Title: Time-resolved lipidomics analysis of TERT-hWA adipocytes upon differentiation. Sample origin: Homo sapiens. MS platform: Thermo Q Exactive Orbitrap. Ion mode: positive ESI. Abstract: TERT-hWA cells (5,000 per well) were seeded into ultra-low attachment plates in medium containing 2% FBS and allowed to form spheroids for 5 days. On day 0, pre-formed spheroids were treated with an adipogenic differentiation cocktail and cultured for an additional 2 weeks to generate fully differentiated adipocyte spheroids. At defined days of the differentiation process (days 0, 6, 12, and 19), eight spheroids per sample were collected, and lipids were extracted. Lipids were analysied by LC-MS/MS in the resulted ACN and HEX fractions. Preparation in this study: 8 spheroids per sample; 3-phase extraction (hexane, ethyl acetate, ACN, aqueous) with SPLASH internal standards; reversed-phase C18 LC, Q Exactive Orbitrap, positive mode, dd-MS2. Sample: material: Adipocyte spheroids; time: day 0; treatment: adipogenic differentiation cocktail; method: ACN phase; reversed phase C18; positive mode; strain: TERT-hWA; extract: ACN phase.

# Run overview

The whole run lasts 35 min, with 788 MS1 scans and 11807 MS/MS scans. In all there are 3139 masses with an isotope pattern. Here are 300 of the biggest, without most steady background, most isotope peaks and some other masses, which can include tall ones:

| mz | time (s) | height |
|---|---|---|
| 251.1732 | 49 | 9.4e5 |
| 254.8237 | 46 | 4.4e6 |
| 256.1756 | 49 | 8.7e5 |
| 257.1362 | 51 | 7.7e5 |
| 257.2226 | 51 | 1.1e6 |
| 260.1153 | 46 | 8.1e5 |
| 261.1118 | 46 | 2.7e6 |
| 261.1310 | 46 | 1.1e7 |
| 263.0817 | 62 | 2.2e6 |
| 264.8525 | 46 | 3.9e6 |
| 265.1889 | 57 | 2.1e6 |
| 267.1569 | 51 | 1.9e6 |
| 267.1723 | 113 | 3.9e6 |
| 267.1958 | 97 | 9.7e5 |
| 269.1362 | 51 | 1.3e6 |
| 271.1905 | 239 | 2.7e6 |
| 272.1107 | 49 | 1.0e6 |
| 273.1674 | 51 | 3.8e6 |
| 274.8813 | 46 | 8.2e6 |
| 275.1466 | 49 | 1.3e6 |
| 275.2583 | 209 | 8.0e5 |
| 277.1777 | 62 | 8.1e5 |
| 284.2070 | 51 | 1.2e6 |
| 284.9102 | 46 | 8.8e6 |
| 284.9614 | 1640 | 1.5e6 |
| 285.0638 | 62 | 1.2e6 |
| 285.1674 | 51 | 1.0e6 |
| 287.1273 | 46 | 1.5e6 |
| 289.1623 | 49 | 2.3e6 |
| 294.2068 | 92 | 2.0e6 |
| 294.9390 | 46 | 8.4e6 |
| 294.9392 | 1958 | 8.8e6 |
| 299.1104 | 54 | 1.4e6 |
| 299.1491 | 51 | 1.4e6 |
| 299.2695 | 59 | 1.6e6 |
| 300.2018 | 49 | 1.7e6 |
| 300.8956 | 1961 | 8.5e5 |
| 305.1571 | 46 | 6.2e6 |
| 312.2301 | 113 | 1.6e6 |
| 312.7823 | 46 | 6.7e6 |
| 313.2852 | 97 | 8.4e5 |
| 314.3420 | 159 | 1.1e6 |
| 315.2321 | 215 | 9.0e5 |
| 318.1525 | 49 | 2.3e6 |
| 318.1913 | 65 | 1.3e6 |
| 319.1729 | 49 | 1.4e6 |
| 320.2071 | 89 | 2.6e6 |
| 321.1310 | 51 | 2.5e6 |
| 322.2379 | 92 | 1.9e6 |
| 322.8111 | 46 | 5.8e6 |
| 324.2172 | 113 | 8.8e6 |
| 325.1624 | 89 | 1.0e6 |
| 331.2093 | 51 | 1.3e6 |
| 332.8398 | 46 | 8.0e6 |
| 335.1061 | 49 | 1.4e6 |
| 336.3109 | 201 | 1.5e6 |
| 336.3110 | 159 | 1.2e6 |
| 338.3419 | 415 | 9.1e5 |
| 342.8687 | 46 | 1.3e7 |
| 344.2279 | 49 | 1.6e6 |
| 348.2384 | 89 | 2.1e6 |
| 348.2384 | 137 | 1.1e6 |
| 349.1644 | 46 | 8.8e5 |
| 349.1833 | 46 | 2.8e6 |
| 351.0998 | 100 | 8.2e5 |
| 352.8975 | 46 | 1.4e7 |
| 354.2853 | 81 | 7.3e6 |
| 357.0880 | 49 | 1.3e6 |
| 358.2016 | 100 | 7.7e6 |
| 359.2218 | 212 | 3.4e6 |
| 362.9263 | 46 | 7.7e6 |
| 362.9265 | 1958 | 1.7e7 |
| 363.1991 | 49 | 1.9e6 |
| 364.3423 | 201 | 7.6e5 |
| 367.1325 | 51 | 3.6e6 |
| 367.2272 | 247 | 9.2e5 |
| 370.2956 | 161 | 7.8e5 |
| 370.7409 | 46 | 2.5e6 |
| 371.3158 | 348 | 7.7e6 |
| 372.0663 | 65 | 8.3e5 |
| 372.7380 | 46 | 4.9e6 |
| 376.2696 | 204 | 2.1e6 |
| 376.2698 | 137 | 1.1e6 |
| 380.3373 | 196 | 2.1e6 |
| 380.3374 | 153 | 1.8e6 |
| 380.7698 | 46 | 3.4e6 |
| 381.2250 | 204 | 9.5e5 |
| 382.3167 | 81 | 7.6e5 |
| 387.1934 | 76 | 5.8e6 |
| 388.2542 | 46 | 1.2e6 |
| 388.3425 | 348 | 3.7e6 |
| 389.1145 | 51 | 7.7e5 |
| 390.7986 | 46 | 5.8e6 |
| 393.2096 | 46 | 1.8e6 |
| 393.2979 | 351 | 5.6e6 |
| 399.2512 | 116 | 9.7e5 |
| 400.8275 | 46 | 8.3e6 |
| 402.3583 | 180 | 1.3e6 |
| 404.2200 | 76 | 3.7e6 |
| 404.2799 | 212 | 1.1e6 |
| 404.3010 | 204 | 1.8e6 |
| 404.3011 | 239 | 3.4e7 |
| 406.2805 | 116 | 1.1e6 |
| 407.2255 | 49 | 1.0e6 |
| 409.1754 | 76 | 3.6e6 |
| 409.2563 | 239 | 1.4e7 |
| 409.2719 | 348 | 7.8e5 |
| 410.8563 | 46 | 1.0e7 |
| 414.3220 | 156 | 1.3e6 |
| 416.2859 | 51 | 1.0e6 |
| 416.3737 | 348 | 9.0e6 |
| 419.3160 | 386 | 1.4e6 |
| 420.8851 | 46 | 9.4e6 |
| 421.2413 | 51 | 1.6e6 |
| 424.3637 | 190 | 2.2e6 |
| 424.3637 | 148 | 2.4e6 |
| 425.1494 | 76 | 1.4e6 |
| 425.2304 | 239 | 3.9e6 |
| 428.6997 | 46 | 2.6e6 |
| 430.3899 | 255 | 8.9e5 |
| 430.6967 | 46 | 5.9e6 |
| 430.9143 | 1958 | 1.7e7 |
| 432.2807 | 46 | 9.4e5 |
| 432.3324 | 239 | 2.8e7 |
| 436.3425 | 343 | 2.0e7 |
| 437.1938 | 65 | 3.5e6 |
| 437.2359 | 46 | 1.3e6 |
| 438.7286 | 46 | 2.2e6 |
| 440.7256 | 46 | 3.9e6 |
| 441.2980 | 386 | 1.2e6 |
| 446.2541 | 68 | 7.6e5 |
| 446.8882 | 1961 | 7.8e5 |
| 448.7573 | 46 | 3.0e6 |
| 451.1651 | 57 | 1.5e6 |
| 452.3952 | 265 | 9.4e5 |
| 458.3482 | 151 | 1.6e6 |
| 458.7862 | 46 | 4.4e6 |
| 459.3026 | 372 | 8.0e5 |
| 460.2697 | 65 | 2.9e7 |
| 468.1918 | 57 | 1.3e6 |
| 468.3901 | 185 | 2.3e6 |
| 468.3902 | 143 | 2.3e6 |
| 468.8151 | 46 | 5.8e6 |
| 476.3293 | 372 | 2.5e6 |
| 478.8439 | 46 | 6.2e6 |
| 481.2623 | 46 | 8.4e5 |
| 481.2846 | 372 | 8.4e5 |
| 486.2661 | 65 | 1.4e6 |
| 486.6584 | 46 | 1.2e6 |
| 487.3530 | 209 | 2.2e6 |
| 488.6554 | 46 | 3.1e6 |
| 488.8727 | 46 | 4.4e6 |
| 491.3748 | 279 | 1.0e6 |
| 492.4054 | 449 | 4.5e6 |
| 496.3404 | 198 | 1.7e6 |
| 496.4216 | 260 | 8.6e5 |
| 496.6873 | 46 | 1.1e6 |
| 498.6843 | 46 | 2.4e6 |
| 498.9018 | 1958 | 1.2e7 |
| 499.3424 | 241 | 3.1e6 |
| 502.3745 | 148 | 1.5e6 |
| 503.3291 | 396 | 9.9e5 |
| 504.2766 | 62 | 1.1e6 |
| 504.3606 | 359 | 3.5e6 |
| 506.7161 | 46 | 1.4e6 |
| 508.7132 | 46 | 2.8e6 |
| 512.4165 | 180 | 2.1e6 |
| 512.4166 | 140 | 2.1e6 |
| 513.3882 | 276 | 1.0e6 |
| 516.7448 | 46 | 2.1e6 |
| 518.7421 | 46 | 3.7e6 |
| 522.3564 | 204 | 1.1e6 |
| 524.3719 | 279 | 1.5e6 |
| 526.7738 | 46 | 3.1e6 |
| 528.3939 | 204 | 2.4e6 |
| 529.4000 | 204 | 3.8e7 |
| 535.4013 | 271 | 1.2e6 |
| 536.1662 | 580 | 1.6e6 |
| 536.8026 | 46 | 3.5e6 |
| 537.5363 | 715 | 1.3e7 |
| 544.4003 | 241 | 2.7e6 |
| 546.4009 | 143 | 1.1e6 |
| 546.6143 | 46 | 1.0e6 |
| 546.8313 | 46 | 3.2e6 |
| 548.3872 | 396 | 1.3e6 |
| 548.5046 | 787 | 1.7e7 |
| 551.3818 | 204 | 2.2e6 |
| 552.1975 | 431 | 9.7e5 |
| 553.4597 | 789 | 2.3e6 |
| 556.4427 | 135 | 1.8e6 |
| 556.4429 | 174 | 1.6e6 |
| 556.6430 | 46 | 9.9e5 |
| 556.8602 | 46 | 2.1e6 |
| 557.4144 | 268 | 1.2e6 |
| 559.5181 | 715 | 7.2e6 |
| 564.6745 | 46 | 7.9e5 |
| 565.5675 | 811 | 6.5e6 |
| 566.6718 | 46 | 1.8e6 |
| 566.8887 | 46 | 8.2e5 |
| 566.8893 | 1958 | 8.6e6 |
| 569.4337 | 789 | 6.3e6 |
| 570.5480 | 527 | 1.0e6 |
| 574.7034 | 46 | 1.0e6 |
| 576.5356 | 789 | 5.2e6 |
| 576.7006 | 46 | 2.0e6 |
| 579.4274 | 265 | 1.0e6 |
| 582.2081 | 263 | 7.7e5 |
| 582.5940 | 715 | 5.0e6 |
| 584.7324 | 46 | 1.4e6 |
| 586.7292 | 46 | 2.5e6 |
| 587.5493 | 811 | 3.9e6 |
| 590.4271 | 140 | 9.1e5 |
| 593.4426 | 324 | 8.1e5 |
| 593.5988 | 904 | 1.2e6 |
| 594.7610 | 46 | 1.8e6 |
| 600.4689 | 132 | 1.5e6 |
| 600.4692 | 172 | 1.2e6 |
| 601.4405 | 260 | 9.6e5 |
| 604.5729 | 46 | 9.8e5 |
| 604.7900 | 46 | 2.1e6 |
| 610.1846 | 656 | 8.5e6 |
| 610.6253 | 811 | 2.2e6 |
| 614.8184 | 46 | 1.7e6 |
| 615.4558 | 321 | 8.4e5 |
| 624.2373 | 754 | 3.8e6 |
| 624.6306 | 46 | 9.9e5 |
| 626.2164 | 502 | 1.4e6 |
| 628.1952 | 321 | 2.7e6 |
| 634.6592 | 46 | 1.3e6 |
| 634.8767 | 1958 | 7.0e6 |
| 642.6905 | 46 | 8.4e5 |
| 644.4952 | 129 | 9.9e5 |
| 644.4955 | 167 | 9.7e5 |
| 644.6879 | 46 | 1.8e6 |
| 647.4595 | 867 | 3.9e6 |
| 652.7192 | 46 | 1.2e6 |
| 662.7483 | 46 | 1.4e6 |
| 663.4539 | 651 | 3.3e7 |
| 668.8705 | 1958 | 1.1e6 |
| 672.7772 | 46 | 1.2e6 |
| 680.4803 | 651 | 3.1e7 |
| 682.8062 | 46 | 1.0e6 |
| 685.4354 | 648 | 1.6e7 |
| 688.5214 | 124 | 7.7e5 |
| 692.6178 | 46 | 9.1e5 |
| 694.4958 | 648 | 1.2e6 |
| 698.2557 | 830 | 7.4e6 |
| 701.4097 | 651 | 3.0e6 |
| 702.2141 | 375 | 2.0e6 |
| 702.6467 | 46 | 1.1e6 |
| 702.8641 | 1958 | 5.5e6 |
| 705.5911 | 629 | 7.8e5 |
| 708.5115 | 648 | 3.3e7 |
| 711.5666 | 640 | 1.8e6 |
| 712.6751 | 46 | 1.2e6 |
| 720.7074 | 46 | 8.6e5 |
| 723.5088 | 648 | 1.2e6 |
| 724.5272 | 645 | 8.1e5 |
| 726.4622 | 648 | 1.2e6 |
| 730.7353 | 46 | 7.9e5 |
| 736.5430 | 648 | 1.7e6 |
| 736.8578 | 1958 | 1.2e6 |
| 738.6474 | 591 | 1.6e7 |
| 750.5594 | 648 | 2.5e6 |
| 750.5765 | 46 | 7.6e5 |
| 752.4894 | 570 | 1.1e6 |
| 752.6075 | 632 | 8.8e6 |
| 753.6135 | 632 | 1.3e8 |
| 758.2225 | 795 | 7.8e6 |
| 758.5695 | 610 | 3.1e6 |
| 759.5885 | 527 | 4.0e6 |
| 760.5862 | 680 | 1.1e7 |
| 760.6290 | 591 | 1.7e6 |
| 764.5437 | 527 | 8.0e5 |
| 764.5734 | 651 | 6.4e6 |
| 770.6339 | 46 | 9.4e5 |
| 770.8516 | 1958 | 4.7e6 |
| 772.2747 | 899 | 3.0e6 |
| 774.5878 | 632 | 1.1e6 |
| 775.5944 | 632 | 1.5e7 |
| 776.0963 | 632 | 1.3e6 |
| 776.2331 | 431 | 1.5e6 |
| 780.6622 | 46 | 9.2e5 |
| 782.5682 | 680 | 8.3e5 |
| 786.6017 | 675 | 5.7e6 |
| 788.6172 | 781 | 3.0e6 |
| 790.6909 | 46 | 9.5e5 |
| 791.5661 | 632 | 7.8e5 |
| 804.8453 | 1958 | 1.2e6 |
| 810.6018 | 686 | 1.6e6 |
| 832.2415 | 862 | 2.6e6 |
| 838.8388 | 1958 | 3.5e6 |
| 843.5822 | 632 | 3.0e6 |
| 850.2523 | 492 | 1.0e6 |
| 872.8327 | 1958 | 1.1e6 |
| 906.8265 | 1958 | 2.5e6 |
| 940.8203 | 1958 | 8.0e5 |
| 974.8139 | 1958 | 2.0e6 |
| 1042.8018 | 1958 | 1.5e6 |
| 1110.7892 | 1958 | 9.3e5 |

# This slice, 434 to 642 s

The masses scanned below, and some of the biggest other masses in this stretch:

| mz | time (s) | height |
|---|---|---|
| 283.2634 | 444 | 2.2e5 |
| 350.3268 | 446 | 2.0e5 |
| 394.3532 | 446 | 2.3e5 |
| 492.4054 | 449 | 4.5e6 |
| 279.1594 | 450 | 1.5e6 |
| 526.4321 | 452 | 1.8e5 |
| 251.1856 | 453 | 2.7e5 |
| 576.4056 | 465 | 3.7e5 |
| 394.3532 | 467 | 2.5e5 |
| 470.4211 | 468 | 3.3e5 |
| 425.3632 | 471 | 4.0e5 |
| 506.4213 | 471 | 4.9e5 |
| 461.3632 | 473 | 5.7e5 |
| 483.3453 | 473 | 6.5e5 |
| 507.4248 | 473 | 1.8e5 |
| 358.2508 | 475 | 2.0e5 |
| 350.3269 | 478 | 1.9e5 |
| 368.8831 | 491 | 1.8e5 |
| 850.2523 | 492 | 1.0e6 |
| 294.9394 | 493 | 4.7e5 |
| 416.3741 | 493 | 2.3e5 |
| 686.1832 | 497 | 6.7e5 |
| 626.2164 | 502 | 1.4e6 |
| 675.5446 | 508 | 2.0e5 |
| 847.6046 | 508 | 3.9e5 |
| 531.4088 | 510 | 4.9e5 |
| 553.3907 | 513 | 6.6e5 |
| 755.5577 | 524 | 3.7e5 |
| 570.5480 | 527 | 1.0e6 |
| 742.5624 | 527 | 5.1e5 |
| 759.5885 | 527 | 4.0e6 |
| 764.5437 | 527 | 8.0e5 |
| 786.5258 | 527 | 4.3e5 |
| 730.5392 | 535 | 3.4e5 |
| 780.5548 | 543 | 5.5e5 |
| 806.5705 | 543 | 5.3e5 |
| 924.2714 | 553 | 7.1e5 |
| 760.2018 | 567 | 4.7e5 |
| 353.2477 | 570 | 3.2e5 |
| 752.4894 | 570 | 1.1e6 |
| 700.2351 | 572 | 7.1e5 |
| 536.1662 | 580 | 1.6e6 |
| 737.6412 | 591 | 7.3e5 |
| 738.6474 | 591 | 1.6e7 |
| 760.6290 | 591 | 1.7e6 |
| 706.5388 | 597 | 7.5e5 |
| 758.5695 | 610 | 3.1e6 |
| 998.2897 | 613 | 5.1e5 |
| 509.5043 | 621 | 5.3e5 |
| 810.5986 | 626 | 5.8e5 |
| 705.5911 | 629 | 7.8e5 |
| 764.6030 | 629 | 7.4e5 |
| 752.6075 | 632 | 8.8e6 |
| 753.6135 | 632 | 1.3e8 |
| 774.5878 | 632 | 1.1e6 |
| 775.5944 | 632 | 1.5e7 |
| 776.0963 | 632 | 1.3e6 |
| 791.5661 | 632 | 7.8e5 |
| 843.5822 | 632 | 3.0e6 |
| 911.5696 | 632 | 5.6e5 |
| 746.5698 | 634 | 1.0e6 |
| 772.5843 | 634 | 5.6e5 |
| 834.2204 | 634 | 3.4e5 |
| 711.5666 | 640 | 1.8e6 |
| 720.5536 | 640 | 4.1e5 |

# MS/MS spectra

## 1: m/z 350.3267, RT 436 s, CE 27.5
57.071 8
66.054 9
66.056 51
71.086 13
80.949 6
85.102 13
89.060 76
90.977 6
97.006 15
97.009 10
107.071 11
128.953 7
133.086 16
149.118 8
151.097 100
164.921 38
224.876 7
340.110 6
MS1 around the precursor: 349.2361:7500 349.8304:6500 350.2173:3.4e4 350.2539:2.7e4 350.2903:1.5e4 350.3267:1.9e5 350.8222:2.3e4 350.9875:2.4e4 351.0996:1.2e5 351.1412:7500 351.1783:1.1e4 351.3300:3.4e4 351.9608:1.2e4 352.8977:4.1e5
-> Ion C19H44NO4+, likely [M+NH4]+ of C19H40O4; structure open. Confidence 0.90.
Fragment ions:
  m/z 151.097 C6H15O4+
  m/z 149.118 C7H17O3+
  m/z 107.071 C4H11O3+
  m/z 85.102 C6H13+
  m/z 71.086 C5H11+
  m/z 57.071 C4H9+
Candidates for C19H40O4 [M+NH4]+, with the chance of each:
  2-[2-(2-tridecoxyethoxy)ethoxy]ethanol, CCCCCCCCCCCCCOCCOCCOCCO, p=0.49
  2-[2-(2-tridecan-2-yloxyethoxy)ethoxy]ethanol, CCCCCCCCCCCC(C)OCCOCCOCCO, p=0.05
  none of these, p=0.46

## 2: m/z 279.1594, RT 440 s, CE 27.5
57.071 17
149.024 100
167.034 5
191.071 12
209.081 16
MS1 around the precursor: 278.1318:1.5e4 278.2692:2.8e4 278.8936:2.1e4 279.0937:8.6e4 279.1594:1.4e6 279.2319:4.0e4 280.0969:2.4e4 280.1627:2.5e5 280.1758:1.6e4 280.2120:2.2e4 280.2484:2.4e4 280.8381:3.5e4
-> Ion C16H23O4+, likely [M+H]+ of C16H22O4; structure open. Confidence 0.96. Likely class: Benzene and substituted derivatives.
Fragment ions:
  m/z 209.081 C11H13O4+
  m/z 191.071 C11H11O3+
  m/z 167.034 C8H7O4+
  m/z 149.024 C8H5O3+
  m/z 57.071 C4H9+
Candidates for C16H22O4 [M+H]+, with the chance of each:
  2-O-pentan-2-yl 1-O-propyl benzene-1,2-dicarboxylate, CCCOC(=O)c1ccccc1C(=O)OC(C)CCC, p=0.06
  Dibutyl phthalate, CCCCOC(=O)c1ccccc1C(=O)OCCCC, p=0.04
  Diisobutyl phthalate, CC(C)COC(=O)c1ccccc1C(=O)OCC(C)C, p=0.03
  none of these, p=0.87

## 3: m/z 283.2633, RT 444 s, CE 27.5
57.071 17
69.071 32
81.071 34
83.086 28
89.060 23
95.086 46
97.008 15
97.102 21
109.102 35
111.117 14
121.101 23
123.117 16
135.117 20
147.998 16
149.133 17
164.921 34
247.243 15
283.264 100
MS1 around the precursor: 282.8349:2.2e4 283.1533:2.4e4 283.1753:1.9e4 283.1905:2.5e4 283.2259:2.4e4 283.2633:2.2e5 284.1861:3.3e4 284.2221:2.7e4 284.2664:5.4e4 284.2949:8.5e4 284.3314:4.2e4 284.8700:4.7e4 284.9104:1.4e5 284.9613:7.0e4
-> Ion C18H35O2+, likely [M+H]+ of C18H34O2; structure open. Confidence 0.92.
Fragment ions:
  m/z 283.264 precursor
  m/z 247.243 C18H31+
  m/z 149.133 C11H17+
  m/z 135.117 C10H15+
  m/z 123.117 C9H15+
  m/z 121.101 C9H13+
  m/z 111.117 C8H15+
  m/z 109.102 C8H13+
  m/z 97.102 C7H13+
  m/z 95.086 C7H11+
  m/z 83.086 C6H11+
  m/z 81.071 C6H9+
  m/z 69.071 C5H9+
  m/z 57.071 C4H9+

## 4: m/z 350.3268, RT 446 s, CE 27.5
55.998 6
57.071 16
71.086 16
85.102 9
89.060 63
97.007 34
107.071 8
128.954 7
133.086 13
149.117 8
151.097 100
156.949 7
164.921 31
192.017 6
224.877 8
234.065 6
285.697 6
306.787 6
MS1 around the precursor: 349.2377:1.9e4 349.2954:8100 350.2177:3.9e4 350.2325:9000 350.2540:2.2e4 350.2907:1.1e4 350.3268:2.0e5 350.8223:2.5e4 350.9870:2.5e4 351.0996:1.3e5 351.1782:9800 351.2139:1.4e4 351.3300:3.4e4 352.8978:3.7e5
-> Ion C19H44NO4+, likely [M+NH4]+ of C19H40O4; structure open. Confidence 0.91. Likely class: Organooxygen compounds.
Fragment ions:
  m/z 151.097 C6H15O4+
  m/z 149.117 C7H17O3+
  m/z 107.071 C4H11O3+
  m/z 85.102 C6H13+
  m/z 71.086 C5H11+
  m/z 57.071 C4H9+
Candidates for C19H40O4 [M+NH4]+, with the chance of each:
  2-[2-(2-tridecoxyethoxy)ethoxy]ethanol, CCCCCCCCCCCCCOCCOCCOCCO, p=0.49
  2-[2-(2-tridecan-2-yloxyethoxy)ethoxy]ethanol, CCCCCCCCCCCC(C)OCCOCCOCCO, p=0.05
  none of these, p=0.46

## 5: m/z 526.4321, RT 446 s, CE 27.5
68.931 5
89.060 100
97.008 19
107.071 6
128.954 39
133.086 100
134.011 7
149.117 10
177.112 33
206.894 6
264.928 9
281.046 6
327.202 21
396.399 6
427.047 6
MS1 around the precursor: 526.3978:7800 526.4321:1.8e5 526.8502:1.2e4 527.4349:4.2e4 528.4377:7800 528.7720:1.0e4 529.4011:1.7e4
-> Ion C27H60NO8+, likely [M+NH4]+ of C27H56O8; structure open. Confidence 0.92.
Fragment ions:
  m/z 327.202 C14H31O8+
  m/z 149.117 C7H17O3+
  m/z 107.071 C4H11O3+
Candidates for C27H56O8 [M+NH4]+, with the chance of each:
  CCCCCCCCCCCCCOCCOCCOCCOCCOCCOCCOCCO, p=0.27
  CC(C)CCCCCCCCCCOCCOCCOCCOCCOCCOCCOCCO, p=0.07
  CCCCCCCCCCCC(C)OCCOCCOCCOCCOCCOCCOCCO (in silico), p=0.04
  none of these, p=0.62

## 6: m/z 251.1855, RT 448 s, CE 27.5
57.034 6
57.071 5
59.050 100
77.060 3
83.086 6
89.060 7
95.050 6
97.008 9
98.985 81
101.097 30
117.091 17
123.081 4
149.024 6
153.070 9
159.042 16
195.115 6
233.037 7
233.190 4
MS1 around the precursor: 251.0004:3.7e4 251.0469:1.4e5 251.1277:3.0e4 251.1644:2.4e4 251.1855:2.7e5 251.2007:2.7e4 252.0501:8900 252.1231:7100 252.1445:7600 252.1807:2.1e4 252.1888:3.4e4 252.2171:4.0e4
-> Ion C12H27O5+, likely [M+H]+ of C12H26O5; structure open. Confidence 0.98.
Fragment ions:
  m/z 117.091 C6H13O2+
  m/z 101.097 C6H13O+
  m/z 95.050 C6H7O+
  m/z 89.060 C4H9O2+
  m/z 83.086 C6H11+
  m/z 59.050 C3H7O+
  m/z 57.071 C4H9+
  m/z 57.034 C3H5O+
Candidates for C12H26O5 [M+H]+, with the chance of each:
  Tetrapropylene glycol, CC(O)COC(C)COC(C)COC(C)CO, p=0.31
  1-[2-[2-(2-hydroxypropoxy)propoxy]propoxy]propan-2-ol, CC(O)COCC(C)OCC(C)OCC(C)O, p=0.06
  3-[3-[3-(3-hydroxypropoxy)propoxy]propoxy]propan-1-ol, OCCCOCCCOCCCOCCCO, p=0.05
  CC(O)COC(C)COCC(C)OCC(C)O, p=0.03
  none of these, p=0.55

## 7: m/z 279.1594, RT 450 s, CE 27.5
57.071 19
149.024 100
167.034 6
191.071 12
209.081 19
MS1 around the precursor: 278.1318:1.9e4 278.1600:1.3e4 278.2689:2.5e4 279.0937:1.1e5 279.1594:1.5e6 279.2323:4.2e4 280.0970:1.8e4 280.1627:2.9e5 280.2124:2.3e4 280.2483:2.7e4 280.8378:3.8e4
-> Ion C16H23O4+, likely [M+H]+ of C16H22O4; structure open. Confidence 0.96.
Fragment ions:
  m/z 209.081 C11H13O4+
  m/z 191.071 C11H11O3+
  m/z 167.034 C8H7O4+
  m/z 149.024 C8H5O3+
  m/z 57.071 C4H9+
Candidates for C16H22O4 [M+H]+, with the chance of each:
  2-O-pentan-2-yl 1-O-propyl benzene-1,2-dicarboxylate, CCCOC(=O)c1ccccc1C(=O)OC(C)CCC, p=0.06
  Dibutyl phthalate, CCCCOC(=O)c1ccccc1C(=O)OCCCC, p=0.04
  Diisobutyl phthalate, CC(C)COC(=O)c1ccccc1C(=O)OCC(C)C, p=0.03
  none of these, p=0.87

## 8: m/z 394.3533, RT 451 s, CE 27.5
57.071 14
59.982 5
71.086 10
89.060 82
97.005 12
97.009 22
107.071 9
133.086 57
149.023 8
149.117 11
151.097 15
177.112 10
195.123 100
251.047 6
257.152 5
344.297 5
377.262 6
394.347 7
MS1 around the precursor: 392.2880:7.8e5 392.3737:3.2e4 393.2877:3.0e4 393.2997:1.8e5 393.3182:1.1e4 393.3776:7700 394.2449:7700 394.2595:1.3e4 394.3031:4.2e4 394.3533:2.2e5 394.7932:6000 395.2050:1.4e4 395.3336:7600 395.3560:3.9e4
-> Ion C21H48NO5+, likely [M+NH4]+ of C21H44O5; structure open. Confidence 0.95.
Fragment ions:
  m/z 195.123 C8H19O5+
  m/z 151.097 C6H15O4+
  m/z 149.117 C7H17O3+
  m/z 107.071 C4H11O3+
  m/z 71.086 C5H11+
  m/z 57.071 C4H9+
Candidates for C21H44O5 [M+NH4]+, with the chance of each:
  2-[2-[2-(2-tridecoxyethoxy)ethoxy]ethoxy]ethanol, CCCCCCCCCCCCCOCCOCCOCCOCCO, p=0.13
  2-[2-[2-(2-tridecan-7-yloxyethoxy)ethoxy]ethoxy]ethanol, CCCCCCC(CCCCCC)OCCOCCOCCOCCO, p=0.06
  CCCCCCCCCCCC(C)OCCOCCOCCOCCO (in silico), p=0.04
  none of these, p=0.77

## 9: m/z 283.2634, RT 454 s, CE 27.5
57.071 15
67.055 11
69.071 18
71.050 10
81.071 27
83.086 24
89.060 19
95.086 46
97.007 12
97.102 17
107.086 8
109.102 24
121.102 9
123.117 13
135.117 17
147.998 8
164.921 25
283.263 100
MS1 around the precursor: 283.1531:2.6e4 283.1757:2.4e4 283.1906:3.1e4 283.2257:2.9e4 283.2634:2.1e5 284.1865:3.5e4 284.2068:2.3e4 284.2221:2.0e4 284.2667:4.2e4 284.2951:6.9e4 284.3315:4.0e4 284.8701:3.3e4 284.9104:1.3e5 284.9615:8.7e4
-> Ion C18H35O2+, likely [M+H]+ of C18H34O2; structure open. Confidence 0.92.
Fragment ions:
  m/z 283.263 precursor
  m/z 135.117 C10H15+
  m/z 123.117 C9H15+
  m/z 121.102 C9H13+
  m/z 109.102 C8H13+
  m/z 107.086 C8H11+
  m/z 97.102 C7H13+
  m/z 95.086 C7H11+
  m/z 83.086 C6H11+
  m/z 81.071 C6H9+
  m/z 71.050 C4H7O+
  m/z 69.071 C5H9+
  m/z 67.055 C5H7+
  m/z 57.071 C4H9+

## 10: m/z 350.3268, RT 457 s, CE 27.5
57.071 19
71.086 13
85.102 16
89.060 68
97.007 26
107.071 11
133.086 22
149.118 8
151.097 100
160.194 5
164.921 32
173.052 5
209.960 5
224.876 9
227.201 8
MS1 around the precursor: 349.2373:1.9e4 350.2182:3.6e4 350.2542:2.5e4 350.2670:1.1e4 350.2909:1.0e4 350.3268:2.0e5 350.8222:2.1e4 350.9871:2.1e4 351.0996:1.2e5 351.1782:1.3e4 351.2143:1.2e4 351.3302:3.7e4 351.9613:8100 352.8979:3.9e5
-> Ion C19H44NO4+, likely [M+NH4]+ of C19H40O4; structure open. Confidence 0.93.
Fragment ions:
  m/z 151.097 C6H15O4+
  m/z 149.118 C7H17O3+
  m/z 107.071 C4H11O3+
  m/z 85.102 C6H13+
  m/z 71.086 C5H11+
  m/z 57.071 C4H9+
Candidates for C19H40O4 [M+NH4]+, with the chance of each:
  2-[2-(2-tridecoxyethoxy)ethoxy]ethanol, CCCCCCCCCCCCCOCCOCCOCCO, p=0.49
  2-[2-(2-tridecan-2-yloxyethoxy)ethoxy]ethanol, CCCCCCCCCCCC(C)OCCOCCOCCO, p=0.05
  none of these, p=0.46

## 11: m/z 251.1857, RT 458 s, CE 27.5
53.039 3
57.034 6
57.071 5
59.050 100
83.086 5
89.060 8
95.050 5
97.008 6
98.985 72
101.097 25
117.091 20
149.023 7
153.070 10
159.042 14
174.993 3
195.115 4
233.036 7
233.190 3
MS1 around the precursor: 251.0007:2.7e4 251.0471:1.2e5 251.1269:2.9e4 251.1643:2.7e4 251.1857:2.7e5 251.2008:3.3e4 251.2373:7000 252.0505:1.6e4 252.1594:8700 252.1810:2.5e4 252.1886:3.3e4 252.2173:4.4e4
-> Ion C12H27O5+, likely [M+H]+ of C12H26O5; structure open. Confidence 0.97.
Fragment ions:
  m/z 117.091 C6H13O2+
  m/z 101.097 C6H13O+
  m/z 95.050 C6H7O+
  m/z 89.060 C4H9O2+
  m/z 83.086 C6H11+
  m/z 59.050 C3H7O+
  m/z 57.071 C4H9+
  m/z 57.034 C3H5O+
Candidates for C12H26O5 [M+H]+, with the chance of each:
  Tetrapropylene glycol, CC(O)COC(C)COC(C)COC(C)CO, p=0.31
  1-[2-[2-(2-hydroxypropoxy)propoxy]propoxy]propan-2-ol, CC(O)COCC(C)OCC(C)OCC(C)O, p=0.06
  3-[3-[3-(3-hydroxypropoxy)propoxy]propoxy]propan-1-ol, OCCCOCCCOCCCOCCCO, p=0.05
  CC(O)COC(C)COCC(C)OCC(C)O, p=0.03
  none of these, p=0.55

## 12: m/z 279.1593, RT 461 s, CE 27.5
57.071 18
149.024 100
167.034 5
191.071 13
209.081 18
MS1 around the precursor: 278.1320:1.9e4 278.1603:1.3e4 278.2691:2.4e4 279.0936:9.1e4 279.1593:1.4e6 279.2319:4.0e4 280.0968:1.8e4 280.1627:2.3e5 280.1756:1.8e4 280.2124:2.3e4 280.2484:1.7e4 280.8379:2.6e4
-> Ion C16H23O4+, likely [M+H]+ of C16H22O4; structure open. Confidence 0.96.
Fragment ions:
  m/z 209.081 C11H13O4+
  m/z 191.071 C11H11O3+
  m/z 167.034 C8H7O4+
  m/z 149.024 C8H5O3+
  m/z 57.071 C4H9+
Candidates for C16H22O4 [M+H]+, with the chance of each:
  2-O-pentan-2-yl 1-O-propyl benzene-1,2-dicarboxylate, CCCOC(=O)c1ccccc1C(=O)OC(C)CCC, p=0.06
  Dibutyl phthalate, CCCCOC(=O)c1ccccc1C(=O)OCCCC, p=0.04
  Diisobutyl phthalate, CC(C)COC(=O)c1ccccc1C(=O)OCC(C)C, p=0.03
  none of these, p=0.87

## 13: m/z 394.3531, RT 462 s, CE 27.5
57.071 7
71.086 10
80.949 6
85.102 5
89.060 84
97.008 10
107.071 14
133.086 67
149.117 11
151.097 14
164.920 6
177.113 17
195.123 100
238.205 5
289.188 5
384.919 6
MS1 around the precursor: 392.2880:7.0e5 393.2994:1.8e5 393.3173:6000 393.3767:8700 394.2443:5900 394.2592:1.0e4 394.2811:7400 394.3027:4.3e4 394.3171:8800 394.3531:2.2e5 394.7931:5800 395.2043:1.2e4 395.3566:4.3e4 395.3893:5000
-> Ion C21H48NO5+, likely [M+NH4]+ of C21H44O5; structure open. Confidence 0.96.
Fragment ions:
  m/z 195.123 C8H19O5+
  m/z 151.097 C6H15O4+
  m/z 149.117 C7H17O3+
  m/z 107.071 C4H11O3+
  m/z 85.102 C6H13+
  m/z 71.086 C5H11+
  m/z 57.071 C4H9+
Candidates for C21H44O5 [M+NH4]+, with the chance of each:
  2-[2-[2-(2-tridecoxyethoxy)ethoxy]ethoxy]ethanol, CCCCCCCCCCCCCOCCOCCOCCOCCO, p=0.13
  2-[2-[2-(2-tridecan-7-yloxyethoxy)ethoxy]ethoxy]ethanol, CCCCCCC(CCCCCC)OCCOCCOCCOCCO, p=0.06
  CCCCCCCCCCCC(C)OCCOCCOCCOCCO (in silico), p=0.04
  none of these, p=0.77

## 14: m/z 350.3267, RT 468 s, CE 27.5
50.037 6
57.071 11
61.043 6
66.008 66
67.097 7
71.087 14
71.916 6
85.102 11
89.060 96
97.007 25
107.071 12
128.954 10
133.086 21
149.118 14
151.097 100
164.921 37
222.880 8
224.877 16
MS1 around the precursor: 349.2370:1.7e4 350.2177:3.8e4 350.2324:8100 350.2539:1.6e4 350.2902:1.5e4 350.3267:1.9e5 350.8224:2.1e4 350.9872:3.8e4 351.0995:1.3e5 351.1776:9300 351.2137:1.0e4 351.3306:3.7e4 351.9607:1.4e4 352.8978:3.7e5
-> Ion C19H44NO4+, likely [M+NH4]+ of C19H40O4; structure open. Confidence 0.91.
Fragment ions:
  m/z 151.097 C6H15O4+
  m/z 149.118 C7H17O3+
  m/z 107.071 C4H11O3+
  m/z 85.102 C6H13+
  m/z 71.087 C5H11+
  m/z 57.071 C4H9+
Candidates for C19H40O4 [M+NH4]+, with the chance of each:
  2-[2-(2-tridecoxyethoxy)ethoxy]ethanol, CCCCCCCCCCCCCOCCOCCOCCO, p=0.49
  2-[2-(2-tridecan-2-yloxyethoxy)ethoxy]ethanol, CCCCCCCCCCCC(C)OCCOCCOCCO, p=0.05
  none of these, p=0.46

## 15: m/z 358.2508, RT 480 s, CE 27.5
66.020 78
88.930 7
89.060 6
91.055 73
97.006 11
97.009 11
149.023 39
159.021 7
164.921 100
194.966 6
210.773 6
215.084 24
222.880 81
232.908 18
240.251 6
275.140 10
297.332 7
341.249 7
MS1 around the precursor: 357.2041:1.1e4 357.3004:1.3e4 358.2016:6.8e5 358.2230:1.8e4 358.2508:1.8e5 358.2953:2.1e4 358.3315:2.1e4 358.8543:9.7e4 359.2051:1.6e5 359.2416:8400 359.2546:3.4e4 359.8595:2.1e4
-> Small ions: 91.055 C7H7+, 89.060 C4H9O2+. Commonly read as 91.055 (benzyl or tropylium), though other structures fit. The spectrum may be mixed.

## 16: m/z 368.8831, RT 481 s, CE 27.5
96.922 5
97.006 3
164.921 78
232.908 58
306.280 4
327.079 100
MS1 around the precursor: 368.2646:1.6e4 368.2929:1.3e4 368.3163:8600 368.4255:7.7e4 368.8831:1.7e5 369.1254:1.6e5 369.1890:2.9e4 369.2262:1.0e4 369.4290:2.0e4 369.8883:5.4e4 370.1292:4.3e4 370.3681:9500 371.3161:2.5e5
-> Reads as inorganic or metal-containing ion. Confidence 0.80. The spectrum may be mixed.

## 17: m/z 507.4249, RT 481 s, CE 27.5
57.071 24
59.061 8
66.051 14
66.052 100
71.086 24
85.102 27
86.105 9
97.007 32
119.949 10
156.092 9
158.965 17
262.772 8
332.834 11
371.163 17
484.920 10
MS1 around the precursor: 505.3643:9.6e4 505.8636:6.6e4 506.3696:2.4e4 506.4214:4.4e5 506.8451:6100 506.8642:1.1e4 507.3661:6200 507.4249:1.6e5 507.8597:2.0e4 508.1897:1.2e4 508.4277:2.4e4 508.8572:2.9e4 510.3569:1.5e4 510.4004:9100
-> The ion is C31H56NO4+. What was isolated is the M+1 isotope of that ion.

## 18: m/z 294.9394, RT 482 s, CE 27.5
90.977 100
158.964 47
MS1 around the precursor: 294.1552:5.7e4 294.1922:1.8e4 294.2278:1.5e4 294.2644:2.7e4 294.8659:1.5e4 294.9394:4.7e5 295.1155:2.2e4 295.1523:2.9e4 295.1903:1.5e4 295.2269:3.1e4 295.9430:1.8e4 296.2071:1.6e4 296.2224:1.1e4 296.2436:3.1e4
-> Reads as salt cluster ion. Confidence 0.80.

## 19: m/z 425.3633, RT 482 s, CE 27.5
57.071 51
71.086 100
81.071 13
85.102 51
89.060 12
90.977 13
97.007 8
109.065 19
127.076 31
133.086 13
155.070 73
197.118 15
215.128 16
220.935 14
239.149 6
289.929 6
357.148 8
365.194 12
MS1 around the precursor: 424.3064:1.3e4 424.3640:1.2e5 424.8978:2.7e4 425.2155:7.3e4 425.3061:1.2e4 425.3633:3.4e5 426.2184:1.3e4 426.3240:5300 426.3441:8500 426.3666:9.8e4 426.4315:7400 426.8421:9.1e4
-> [M+H]+ of C26H48O4, probably DINCH, CC(C)CCCCCCOC(=O)C1CCCCC1C(=O)OCCCCCCC(C)C. Confidence 0.80.
Fragment ions:
  m/z 215.128 C11H19O4+
  m/z 197.118 C11H17O3+
  m/z 155.070 C8H11O3+
  m/z 127.076 C7H11O2+
  m/z 109.065 C7H9O+
  m/z 85.102 C6H13+
  m/z 81.071 C6H9+
  m/z 71.086 C5H11+
  m/z 57.071 C4H9+
Candidates for C26H48O4 [M+H]+, with the chance of each:
  DINCH, CC(C)CCCCCCOC(=O)C1CCCCC1C(=O)OCCCCCCC(C)C, p=0.80
  none of these, p=0.20

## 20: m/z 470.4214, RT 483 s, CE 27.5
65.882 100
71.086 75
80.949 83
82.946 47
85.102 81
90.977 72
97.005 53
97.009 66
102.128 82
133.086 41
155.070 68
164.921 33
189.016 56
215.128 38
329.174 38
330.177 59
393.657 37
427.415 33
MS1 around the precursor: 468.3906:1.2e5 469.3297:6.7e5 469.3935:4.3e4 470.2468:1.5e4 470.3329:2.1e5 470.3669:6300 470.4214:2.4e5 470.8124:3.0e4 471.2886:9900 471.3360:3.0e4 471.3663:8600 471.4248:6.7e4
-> Ion formula probably C28H56NO4+. The spectrum may be mixed.

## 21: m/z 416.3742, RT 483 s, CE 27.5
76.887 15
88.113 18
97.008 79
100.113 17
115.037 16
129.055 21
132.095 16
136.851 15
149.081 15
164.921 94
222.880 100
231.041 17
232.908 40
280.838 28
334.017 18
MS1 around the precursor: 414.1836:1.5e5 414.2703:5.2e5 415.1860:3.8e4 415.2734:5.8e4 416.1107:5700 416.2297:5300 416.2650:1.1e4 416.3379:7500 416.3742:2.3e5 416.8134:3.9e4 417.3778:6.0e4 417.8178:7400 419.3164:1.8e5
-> Ion formula probably C24H50NO4+. A better scan would help confirm this. Some main peaks are unassigned, so the spectrum may be mixed.

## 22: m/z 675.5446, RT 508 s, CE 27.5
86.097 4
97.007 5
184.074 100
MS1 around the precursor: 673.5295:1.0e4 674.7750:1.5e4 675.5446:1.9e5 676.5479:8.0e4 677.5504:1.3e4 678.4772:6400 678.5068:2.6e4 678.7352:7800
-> Ion C37H76N2O6P+, likely [M+H]+ of C37H75N2O6P; structure open. Confidence 0.95.
Fragment ions:
  m/z 184.074 C5H15NO4P+
  m/z 86.097 C5H12N+

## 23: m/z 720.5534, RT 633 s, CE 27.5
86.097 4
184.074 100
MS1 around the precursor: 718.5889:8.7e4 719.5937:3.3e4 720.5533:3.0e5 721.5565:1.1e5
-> The ion is C39H79NO8P+. Confidence 1.00. Likely class: Glycerophospholipids.
Fragment ions:
  m/z 184.074 C5H15NO4P+
  m/z 86.097 C5H12N+

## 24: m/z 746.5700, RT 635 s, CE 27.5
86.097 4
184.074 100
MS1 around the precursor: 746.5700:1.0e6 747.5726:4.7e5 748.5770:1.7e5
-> Ion C41H81NO8P+, likely [M+H]+ of C41H80NO8P; structure open. Confidence 0.95. Likely class: Glycerophospholipids.
Fragment ions:
  m/z 184.074 C5H15NO4P+
  m/z 86.097 C5H12N+

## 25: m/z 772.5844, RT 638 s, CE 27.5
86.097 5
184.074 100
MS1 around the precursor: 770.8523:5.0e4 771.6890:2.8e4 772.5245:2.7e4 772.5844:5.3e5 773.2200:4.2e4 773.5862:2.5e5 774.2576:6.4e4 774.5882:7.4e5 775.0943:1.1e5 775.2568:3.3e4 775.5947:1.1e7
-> The ion is C43H83NO8P+. Confidence 1.00.
Fragment ions:
  m/z 184.074 C5H15NO4P+
  m/z 86.097 C5H12N+

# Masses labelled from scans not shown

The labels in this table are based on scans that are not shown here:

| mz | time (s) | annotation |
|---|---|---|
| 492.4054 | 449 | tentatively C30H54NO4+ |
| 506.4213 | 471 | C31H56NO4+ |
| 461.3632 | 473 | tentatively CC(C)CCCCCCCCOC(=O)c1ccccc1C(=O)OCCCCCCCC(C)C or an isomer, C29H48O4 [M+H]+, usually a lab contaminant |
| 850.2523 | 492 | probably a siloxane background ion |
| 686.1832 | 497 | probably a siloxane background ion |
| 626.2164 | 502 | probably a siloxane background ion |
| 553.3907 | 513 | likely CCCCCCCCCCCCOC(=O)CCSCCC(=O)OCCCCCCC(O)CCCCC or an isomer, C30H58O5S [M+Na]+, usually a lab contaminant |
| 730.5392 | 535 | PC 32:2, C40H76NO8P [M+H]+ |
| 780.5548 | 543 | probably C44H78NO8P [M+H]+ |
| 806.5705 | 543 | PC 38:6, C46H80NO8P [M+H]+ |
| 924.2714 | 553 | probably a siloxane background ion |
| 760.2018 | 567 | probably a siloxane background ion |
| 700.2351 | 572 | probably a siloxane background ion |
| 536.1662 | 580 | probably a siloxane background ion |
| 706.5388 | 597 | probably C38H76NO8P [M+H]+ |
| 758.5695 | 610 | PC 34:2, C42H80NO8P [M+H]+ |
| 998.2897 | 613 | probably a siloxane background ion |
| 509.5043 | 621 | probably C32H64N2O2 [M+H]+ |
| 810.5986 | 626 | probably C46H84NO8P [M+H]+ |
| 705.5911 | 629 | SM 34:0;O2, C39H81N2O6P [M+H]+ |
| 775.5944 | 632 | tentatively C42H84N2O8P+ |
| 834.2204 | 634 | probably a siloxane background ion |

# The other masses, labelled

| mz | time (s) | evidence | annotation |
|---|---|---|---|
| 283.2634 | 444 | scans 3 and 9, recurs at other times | probably C18H34O2 [M+H]+ (perhaps background, or a peak's tail) |
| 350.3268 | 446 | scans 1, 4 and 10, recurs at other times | probably C19H40O4 [M+NH4]+ (perhaps background, or a peak's tail) |
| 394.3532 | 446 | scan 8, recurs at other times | probably C21H44O5 [M+NH4]+ (perhaps background, or a peak's tail) |
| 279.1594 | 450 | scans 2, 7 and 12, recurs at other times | probably C16H22O4 [M+H]+ (perhaps background, or a peak's tail) |
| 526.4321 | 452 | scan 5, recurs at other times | probably C27H56O8 [M+NH4]+ (perhaps background, or a peak's tail) |
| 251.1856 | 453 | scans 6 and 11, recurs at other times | probably C12H26O5 [M+H]+ (perhaps background, or a peak's tail) |
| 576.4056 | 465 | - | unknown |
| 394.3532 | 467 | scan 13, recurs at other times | probably C21H44O5 [M+NH4]+ (perhaps background, or a peak's tail) |
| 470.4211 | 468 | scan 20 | tentatively C28H56NO4+ (the spectrum may be mixed) |
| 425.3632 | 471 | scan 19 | likely DINCH, C26H48O4 [M+H]+, usually a lab contaminant |
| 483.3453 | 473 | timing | probably [M+Na]+ of the molecule that gives 461.3632 (C29H48O4), usually a lab contaminant |
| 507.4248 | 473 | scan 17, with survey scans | probably an isotope peak of 506.4213 |
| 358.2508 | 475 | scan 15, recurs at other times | unknown (perhaps background, or a peak's tail) |
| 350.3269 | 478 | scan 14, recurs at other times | probably C19H40O4 [M+NH4]+ (perhaps background, or a peak's tail) |
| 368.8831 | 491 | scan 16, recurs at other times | probably an inorganic or metal-containing ion (perhaps background, or a peak's tail) |
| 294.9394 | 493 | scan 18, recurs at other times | probably a salt cluster ion (perhaps background, or a peak's tail) |
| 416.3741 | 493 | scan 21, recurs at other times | tentatively C24H50NO4+ (the spectrum may be mixed) (perhaps background, or a peak's tail) |
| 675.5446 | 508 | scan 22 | probably C37H75N2O6P [M+H]+ |
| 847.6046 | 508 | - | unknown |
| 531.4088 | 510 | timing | probably [M+H]+ of the molecule that gives 553.3907 (likely CCCCCCCCCCCCOC(=O)CCSCCC(=O)OCCCCCCC(O)CCCCC or an isomer), usually a lab contaminant |
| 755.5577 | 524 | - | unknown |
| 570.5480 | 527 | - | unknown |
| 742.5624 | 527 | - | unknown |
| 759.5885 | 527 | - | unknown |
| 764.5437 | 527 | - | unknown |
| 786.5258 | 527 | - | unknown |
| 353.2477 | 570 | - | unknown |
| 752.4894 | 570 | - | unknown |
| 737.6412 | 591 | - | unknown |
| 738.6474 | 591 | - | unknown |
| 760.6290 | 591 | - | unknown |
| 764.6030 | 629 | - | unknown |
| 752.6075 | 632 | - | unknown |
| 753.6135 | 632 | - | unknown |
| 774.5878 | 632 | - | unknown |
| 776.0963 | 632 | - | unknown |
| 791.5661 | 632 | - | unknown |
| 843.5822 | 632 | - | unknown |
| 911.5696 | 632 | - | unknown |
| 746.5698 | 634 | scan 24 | probably C41H80NO8P [M+H]+ |
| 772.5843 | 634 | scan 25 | C43H83NO8P+ |
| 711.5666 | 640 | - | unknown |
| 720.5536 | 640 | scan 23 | C39H79NO8P+ |

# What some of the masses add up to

- At 473 s, 2 masses probably come from one molecule, tentatively CC(C)CCCCCCCCOC(=O)c1ccccc1C(=O)OCCCCCCCC(C)C or an isomer (C29H48O4), usually a lab contaminant: 461.3632 [M+H]+ and 483.3453 [M+Na]+.
- At 513 s, 2 masses probably come from one molecule, likely CCCCCCCCCCCCOC(=O)CCSCCC(=O)OCCCCCCC(O)CCCCC or an isomer (C30H58O5S), usually a lab contaminant: 553.3907 [M+Na]+ and 531.4088 [M+H]+.